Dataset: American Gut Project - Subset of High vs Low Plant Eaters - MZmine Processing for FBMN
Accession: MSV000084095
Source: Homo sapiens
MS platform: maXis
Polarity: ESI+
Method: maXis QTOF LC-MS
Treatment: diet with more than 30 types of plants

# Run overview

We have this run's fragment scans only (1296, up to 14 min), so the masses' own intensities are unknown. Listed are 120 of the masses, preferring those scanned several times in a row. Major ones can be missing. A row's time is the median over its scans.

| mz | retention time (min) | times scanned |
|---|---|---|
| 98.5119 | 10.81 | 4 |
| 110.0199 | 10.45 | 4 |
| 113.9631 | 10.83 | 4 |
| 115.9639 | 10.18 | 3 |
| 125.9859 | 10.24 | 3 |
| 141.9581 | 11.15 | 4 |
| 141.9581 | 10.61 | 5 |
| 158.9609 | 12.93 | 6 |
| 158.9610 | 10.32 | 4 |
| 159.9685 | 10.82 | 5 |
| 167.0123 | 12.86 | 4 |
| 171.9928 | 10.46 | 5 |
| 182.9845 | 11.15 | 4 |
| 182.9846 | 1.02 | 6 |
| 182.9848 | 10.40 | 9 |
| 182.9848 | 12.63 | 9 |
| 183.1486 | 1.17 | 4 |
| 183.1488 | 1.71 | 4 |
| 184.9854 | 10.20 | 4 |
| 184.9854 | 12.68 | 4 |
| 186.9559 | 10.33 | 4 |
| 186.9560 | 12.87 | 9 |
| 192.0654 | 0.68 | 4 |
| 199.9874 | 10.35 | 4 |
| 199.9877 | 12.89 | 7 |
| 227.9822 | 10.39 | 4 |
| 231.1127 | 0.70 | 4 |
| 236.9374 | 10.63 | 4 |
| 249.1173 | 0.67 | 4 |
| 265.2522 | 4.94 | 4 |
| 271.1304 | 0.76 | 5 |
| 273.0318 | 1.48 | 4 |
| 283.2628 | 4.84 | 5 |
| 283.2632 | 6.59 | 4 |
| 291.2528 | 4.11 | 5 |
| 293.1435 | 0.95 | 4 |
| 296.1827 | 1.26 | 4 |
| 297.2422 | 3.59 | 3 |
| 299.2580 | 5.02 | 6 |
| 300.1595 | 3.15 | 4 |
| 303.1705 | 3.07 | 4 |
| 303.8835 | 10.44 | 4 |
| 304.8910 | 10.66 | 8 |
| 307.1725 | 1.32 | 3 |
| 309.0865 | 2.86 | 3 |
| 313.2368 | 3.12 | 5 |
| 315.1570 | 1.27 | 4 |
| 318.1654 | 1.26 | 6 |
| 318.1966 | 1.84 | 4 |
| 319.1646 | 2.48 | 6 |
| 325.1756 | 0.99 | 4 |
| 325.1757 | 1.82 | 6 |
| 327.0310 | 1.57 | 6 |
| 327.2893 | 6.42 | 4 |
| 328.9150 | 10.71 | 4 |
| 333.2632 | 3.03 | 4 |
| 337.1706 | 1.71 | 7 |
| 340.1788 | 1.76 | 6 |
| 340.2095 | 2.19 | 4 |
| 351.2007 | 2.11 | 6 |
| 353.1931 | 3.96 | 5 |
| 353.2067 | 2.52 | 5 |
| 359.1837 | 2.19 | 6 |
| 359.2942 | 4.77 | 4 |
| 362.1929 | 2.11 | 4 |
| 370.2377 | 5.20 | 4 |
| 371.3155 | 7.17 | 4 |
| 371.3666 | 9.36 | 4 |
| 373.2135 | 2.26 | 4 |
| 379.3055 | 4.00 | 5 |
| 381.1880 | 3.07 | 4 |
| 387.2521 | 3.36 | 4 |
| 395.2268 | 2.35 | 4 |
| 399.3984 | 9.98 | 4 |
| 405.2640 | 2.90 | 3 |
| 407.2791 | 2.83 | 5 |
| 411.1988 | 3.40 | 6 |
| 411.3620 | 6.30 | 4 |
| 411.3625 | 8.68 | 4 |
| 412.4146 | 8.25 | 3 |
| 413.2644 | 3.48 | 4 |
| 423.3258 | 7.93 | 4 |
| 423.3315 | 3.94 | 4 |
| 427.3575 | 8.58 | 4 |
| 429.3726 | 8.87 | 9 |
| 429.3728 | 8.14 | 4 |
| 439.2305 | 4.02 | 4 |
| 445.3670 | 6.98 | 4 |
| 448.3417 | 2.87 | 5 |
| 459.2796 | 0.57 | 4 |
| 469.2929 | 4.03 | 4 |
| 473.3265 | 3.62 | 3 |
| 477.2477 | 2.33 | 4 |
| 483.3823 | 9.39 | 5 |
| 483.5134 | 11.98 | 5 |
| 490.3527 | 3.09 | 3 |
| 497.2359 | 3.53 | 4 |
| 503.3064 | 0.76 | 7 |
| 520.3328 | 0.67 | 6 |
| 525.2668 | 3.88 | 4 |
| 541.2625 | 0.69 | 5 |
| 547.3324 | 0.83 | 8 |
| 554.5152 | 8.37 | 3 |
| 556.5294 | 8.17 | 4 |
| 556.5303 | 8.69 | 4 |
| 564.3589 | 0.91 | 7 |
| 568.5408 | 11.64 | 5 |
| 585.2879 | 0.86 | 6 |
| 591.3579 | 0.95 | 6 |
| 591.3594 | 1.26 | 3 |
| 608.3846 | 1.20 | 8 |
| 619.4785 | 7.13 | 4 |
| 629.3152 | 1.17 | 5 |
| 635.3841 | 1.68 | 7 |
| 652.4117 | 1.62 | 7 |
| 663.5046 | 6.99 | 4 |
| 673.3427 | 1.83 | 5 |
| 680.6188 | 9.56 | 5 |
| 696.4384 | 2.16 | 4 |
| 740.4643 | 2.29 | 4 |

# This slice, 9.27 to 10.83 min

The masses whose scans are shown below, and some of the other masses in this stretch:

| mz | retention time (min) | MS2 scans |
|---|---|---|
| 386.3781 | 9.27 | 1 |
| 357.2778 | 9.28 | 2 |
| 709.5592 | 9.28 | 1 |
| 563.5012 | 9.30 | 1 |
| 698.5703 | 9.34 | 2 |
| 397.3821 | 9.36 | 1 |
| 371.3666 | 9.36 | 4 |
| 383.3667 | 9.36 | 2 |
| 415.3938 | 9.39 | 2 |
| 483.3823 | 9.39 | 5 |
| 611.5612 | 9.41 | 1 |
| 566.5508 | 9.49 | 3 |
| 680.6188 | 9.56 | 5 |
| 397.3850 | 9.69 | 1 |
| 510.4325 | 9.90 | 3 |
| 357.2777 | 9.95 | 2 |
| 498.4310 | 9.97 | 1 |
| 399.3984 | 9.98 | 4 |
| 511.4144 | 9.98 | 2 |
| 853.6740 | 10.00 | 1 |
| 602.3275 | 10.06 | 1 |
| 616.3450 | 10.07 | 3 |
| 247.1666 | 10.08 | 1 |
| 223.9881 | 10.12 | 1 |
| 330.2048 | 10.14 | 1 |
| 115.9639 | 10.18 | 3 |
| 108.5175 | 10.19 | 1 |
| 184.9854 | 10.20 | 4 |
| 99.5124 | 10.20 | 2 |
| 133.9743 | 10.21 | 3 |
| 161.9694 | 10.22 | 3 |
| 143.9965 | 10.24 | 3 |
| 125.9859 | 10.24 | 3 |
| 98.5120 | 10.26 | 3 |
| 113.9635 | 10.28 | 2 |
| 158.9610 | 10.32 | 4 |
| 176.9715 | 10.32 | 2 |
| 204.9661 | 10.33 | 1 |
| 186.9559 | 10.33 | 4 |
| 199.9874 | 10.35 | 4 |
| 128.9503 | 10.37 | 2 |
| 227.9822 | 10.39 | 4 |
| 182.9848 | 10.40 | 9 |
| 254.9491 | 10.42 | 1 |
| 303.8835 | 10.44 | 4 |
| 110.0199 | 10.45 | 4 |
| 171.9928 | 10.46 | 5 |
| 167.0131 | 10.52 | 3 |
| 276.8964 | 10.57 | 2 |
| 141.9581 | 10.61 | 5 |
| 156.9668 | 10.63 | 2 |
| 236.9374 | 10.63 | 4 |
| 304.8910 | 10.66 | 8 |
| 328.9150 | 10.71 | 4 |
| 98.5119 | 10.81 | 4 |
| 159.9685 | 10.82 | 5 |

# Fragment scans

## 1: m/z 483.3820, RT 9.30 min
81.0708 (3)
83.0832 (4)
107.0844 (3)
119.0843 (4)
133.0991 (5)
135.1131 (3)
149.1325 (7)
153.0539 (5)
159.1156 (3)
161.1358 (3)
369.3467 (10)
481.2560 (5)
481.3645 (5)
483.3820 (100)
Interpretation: Best ion formula, uncertain: C32H51O3+. A better scan would help confirm this.

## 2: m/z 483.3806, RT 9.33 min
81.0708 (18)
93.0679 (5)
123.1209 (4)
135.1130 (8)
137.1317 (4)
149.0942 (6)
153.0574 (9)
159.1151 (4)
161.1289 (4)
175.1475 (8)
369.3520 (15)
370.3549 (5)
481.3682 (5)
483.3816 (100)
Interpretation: Best ion formula, uncertain: C32H51O3+. A better scan would help confirm this.

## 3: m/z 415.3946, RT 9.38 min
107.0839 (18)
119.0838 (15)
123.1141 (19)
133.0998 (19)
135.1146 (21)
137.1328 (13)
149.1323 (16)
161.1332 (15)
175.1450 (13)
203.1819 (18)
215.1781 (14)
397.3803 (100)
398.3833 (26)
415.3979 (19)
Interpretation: Best ion formula, uncertain: C29H51O+.

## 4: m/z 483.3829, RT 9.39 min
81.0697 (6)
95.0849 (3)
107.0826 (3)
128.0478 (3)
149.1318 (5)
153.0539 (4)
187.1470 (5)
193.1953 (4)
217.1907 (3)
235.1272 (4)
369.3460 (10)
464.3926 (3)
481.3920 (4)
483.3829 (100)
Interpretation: Best ion formula, uncertain: C32H51O3+.

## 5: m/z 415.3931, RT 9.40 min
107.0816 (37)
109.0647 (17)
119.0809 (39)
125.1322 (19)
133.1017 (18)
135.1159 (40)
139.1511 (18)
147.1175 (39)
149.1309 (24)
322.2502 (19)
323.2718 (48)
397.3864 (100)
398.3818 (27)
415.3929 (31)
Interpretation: Best ion formula, uncertain: C29H51O+. Some main peaks are unassigned, so the spectrum may be mixed.

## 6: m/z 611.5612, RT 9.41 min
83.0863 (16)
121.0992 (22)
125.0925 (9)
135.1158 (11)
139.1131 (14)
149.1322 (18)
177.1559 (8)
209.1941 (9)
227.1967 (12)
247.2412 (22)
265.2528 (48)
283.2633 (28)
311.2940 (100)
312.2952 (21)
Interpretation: Best ion formula, uncertain: C38H75O5+. Estimated probability 0.80.
Peak formulas, by exact mass: 135.1158: C10H15+ | 149.1322: C11H17+ | 247.2412: C18H31+ | 265.2528: C18H33O+ | 283.2633: C18H35O2+ | 311.2940: C20H39O2+
Chance of each structure for C38H74O5 [M+H]+: (18-ethoxy-18-oxooctadecan-7-yl) 12-hydroxyoctadecanoate, CCCCCCC(O)CCCCCCCCCCC(=O)OC(CCCCCC)CCCCCCCCCCC(=O)OCC: 7% | 2-(2-hexadecanoyloxyethoxy)ethyl octadecanoate, CCCCCCCCCCCCCCCCCC(=O)OCCOCCOC(=O)CCCCCCCCCCCCCCC: 6% | none of these: 87%

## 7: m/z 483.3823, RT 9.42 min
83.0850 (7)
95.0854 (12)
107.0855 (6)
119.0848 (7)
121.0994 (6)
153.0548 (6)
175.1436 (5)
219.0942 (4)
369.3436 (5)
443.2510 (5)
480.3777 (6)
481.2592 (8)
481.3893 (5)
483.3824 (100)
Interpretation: Best ion formula, uncertain: C32H51O3+.

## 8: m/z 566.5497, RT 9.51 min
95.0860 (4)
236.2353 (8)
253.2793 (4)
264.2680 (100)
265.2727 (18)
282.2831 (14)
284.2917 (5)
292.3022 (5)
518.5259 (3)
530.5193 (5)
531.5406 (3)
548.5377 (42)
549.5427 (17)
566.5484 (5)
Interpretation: Tentatively the lipid Cer 36:1;O2 (C36H71NO3, [M+H]+). A better scan would help confirm this. Estimated probability 0.68.
Peak formulas, by exact mass: 95.0860: C7H11+ | 264.2680: C18H34N+ | 548.5377: C36H70NO2+ | 566.5484: C36H72NO3+ precursor

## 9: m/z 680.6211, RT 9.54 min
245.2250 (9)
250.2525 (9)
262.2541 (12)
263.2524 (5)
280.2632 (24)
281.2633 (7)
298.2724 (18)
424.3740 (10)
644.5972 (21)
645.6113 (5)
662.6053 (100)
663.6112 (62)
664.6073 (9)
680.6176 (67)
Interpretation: Tentatively the lipid Cer 42:2;O4 (C42H81NO5, [M+H]+). Estimated probability 0.60.
Peak formulas, by exact mass: 245.2250: C18H29+ | 250.2525: C17H32N+ | 280.2632: C18H34NO+ | 298.2724: C18H36NO2+ | 644.5972: C42H78NO3+ | 662.6053: C42H80NO4+ | 680.6176: C42H82NO5+ precursor

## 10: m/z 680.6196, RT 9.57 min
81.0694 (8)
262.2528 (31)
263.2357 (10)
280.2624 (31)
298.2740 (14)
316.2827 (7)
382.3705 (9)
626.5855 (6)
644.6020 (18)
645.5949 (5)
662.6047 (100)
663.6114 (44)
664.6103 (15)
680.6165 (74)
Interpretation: Tentatively the lipid Cer 42:2;O4 (C42H81NO5, [M+H]+). Estimated probability 0.60.
Peak formulas, by exact mass: 81.0694: C6H9+ | 262.2528: C18H32N+ | 263.2357: C18H31O+ | 280.2624: C18H34NO+ | 298.2740: C18H36NO2+ | 316.2827: C18H38NO3+ | 626.5855: C42H76NO2+ | 662.6047: C42H80NO4+ | 680.6165: C42H82NO5+ precursor

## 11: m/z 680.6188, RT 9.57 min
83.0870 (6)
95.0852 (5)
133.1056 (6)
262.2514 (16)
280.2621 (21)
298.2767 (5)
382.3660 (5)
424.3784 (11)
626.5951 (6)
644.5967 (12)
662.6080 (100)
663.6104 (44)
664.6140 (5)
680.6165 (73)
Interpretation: Tentatively the lipid Cer 42:2;O4 (C42H81NO5, [M+H]+). Estimated probability 0.60.
Peak formulas, by exact mass: 95.0852: C7H11+ | 262.2514: C18H32N+ | 280.2621: C18H34NO+ | 382.3660: C24H48NO2+ | 424.3784: C26H50NO3+ | 644.5967: C42H78NO3+ | 662.6080: C42H80NO4+ | 680.6165: C42H82NO5+ precursor

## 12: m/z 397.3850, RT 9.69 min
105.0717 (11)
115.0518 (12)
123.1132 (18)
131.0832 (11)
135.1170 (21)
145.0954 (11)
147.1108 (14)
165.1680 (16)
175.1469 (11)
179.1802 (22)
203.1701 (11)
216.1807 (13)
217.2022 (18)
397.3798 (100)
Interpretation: Small ions: 135.1170 C10H15+.

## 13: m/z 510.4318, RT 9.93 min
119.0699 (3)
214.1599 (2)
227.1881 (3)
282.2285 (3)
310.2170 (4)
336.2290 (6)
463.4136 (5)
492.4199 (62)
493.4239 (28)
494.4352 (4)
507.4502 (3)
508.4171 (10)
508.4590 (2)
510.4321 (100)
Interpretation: Mass differences fit H2O to 492.4199. Small ions: 119.0699 C5H11O3+.

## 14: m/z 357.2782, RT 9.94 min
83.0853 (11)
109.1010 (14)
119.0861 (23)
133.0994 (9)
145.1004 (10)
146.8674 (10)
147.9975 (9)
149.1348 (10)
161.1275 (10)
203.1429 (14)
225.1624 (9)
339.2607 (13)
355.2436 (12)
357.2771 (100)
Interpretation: Best ion formula, uncertain: C24H37O2+.

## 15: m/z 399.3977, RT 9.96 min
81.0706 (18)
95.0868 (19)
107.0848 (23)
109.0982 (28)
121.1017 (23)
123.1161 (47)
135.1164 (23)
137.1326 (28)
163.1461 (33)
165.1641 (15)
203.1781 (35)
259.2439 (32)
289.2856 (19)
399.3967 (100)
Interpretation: Best ion formula, uncertain: C29H51+.

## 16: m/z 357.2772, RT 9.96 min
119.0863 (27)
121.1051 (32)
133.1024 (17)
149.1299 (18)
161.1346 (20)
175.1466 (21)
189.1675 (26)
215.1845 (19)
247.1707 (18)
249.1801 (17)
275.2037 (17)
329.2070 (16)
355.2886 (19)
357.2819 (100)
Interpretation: No confident match or formula.

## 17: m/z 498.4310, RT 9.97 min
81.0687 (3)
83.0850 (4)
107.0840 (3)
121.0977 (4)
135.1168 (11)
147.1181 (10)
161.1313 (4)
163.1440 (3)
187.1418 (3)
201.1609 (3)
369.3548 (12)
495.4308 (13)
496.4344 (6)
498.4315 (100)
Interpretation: C33H56NO2+; most likely C33H55NO2 as [M+H]+. No structure assigned.

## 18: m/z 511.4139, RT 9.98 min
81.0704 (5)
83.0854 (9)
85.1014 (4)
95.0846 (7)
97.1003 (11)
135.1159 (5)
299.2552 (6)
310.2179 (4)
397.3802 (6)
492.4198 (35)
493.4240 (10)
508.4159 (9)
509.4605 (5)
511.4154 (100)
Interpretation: Best ion formula, uncertain: C34H55O3+.

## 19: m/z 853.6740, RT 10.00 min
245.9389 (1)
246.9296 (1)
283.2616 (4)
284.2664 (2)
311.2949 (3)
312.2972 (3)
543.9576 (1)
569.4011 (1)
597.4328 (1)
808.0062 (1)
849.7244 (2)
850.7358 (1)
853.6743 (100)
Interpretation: Composition C48H94NaO10+; not identified further. This ion alone may not settle the call.

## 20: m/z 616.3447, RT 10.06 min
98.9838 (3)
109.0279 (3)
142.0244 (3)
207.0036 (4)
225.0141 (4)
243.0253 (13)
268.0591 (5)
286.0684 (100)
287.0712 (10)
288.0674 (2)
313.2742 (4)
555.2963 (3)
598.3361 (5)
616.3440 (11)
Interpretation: C27H55NO12P+; most likely C27H54NO12P as [M+H]+. No structure assigned. Estimated probability 0.80.
Peak formulas, by exact mass: 243.0253: C6H12O8P+ | 268.0591: C15H10NO4+ | 286.0684: C8H17NO8P+ | 616.3440: C27H55NO12P+ precursor

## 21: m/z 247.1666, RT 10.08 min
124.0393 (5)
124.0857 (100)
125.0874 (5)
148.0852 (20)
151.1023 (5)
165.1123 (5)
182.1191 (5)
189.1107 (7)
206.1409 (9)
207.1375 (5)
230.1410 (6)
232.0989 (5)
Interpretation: Best ion formula, uncertain: C12H19N6+. A better scan would help confirm this. Estimated probability 0.90.
Peak formulas, by exact mass: 124.0857: C6H10N3+ | 165.1123: C8H13N4+

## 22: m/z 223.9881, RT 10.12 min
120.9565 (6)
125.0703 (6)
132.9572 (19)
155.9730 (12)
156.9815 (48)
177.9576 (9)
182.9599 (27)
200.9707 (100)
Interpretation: Reads as inorganic or metal-containing ion. Estimated probability 0.80.

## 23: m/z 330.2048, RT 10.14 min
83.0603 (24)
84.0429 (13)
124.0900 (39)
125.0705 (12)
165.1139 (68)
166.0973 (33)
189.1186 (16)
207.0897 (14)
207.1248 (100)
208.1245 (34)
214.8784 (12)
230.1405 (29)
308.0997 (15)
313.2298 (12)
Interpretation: Small ions: 125.0705 C6H9N2O+, 83.0603 C4H7N2+.

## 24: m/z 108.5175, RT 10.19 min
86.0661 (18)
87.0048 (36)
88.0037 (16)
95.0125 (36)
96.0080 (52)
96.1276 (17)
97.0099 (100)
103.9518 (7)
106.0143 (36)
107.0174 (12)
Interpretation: Unknown.

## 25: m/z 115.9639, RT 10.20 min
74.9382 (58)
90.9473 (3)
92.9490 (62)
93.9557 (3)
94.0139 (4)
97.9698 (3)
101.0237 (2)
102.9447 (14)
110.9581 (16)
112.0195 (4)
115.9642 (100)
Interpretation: Reads as inorganic or metal-containing ion. Estimated probability 0.80.

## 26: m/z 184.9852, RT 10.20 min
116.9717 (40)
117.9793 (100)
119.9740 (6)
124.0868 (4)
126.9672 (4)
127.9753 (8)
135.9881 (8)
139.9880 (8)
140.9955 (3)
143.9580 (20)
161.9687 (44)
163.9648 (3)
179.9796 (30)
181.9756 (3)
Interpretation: Reads as inorganic or metal-containing ion. Estimated probability 0.80.

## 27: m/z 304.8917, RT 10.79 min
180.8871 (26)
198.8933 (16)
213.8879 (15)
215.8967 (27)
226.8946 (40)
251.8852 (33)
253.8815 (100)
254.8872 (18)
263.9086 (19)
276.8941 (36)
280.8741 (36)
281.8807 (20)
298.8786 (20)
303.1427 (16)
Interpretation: Reads as inorganic or metal-containing ion. Estimated probability 0.80.

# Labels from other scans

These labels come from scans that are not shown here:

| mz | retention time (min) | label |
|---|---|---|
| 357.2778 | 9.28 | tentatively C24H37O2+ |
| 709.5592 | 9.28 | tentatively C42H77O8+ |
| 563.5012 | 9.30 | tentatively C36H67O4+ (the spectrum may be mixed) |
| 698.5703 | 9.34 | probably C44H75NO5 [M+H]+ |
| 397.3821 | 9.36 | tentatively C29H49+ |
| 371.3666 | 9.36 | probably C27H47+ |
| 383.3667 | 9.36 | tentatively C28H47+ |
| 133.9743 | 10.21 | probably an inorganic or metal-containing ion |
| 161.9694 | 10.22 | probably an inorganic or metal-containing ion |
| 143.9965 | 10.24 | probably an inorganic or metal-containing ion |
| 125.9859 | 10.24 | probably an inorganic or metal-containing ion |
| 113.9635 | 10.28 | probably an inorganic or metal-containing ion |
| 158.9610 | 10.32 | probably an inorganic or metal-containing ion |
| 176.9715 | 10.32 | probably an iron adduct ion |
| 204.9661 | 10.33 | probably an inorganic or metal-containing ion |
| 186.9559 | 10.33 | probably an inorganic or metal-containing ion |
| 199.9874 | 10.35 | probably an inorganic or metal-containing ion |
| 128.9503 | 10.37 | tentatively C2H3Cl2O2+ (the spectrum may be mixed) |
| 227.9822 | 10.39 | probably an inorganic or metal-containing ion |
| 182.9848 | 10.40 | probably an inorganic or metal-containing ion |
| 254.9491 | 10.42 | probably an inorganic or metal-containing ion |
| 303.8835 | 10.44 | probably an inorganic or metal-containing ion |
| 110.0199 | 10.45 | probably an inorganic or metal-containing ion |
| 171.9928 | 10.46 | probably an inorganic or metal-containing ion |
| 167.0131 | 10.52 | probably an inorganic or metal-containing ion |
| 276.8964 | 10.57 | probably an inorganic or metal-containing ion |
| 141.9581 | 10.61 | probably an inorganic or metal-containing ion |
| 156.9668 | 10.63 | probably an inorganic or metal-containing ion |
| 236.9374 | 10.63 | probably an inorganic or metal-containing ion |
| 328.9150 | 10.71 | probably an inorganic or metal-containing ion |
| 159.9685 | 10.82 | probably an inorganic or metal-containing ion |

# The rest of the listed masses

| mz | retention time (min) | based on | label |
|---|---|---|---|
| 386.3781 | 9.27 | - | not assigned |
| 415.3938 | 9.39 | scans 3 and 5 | tentatively C29H51O+ |
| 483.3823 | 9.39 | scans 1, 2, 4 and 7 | tentatively C32H51O3+ |
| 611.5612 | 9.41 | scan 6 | tentatively C38H75O5+ |
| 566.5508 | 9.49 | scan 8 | tentatively Cer 36:1;O2, C36H71NO3 [M+H]+ |
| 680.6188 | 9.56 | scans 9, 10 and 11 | tentatively Cer 42:2;O4, C42H81NO5 [M+H]+ |
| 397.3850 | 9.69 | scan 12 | not assigned |
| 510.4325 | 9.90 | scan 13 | not assigned |
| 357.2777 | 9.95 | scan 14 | tentatively C24H37O2+ |
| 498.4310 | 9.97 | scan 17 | probably C33H55NO2 [M+H]+ |
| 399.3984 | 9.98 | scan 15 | tentatively C29H51+ |
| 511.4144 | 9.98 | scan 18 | tentatively C34H55O3+ |
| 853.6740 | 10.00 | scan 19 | probably C48H94NaO10+ |
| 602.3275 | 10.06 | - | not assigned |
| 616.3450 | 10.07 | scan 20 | probably C27H54NO12P [M+H]+ |
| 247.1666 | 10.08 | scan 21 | tentatively C12H19N6+ |
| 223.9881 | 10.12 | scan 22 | probably an inorganic or metal-containing ion |
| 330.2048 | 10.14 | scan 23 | not assigned |
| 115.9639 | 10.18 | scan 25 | probably an inorganic or metal-containing ion |
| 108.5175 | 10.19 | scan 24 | not assigned |
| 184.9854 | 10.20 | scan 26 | probably an inorganic or metal-containing ion |
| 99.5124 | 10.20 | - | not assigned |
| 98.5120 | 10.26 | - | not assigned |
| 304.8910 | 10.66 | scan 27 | probably an inorganic or metal-containing ion |
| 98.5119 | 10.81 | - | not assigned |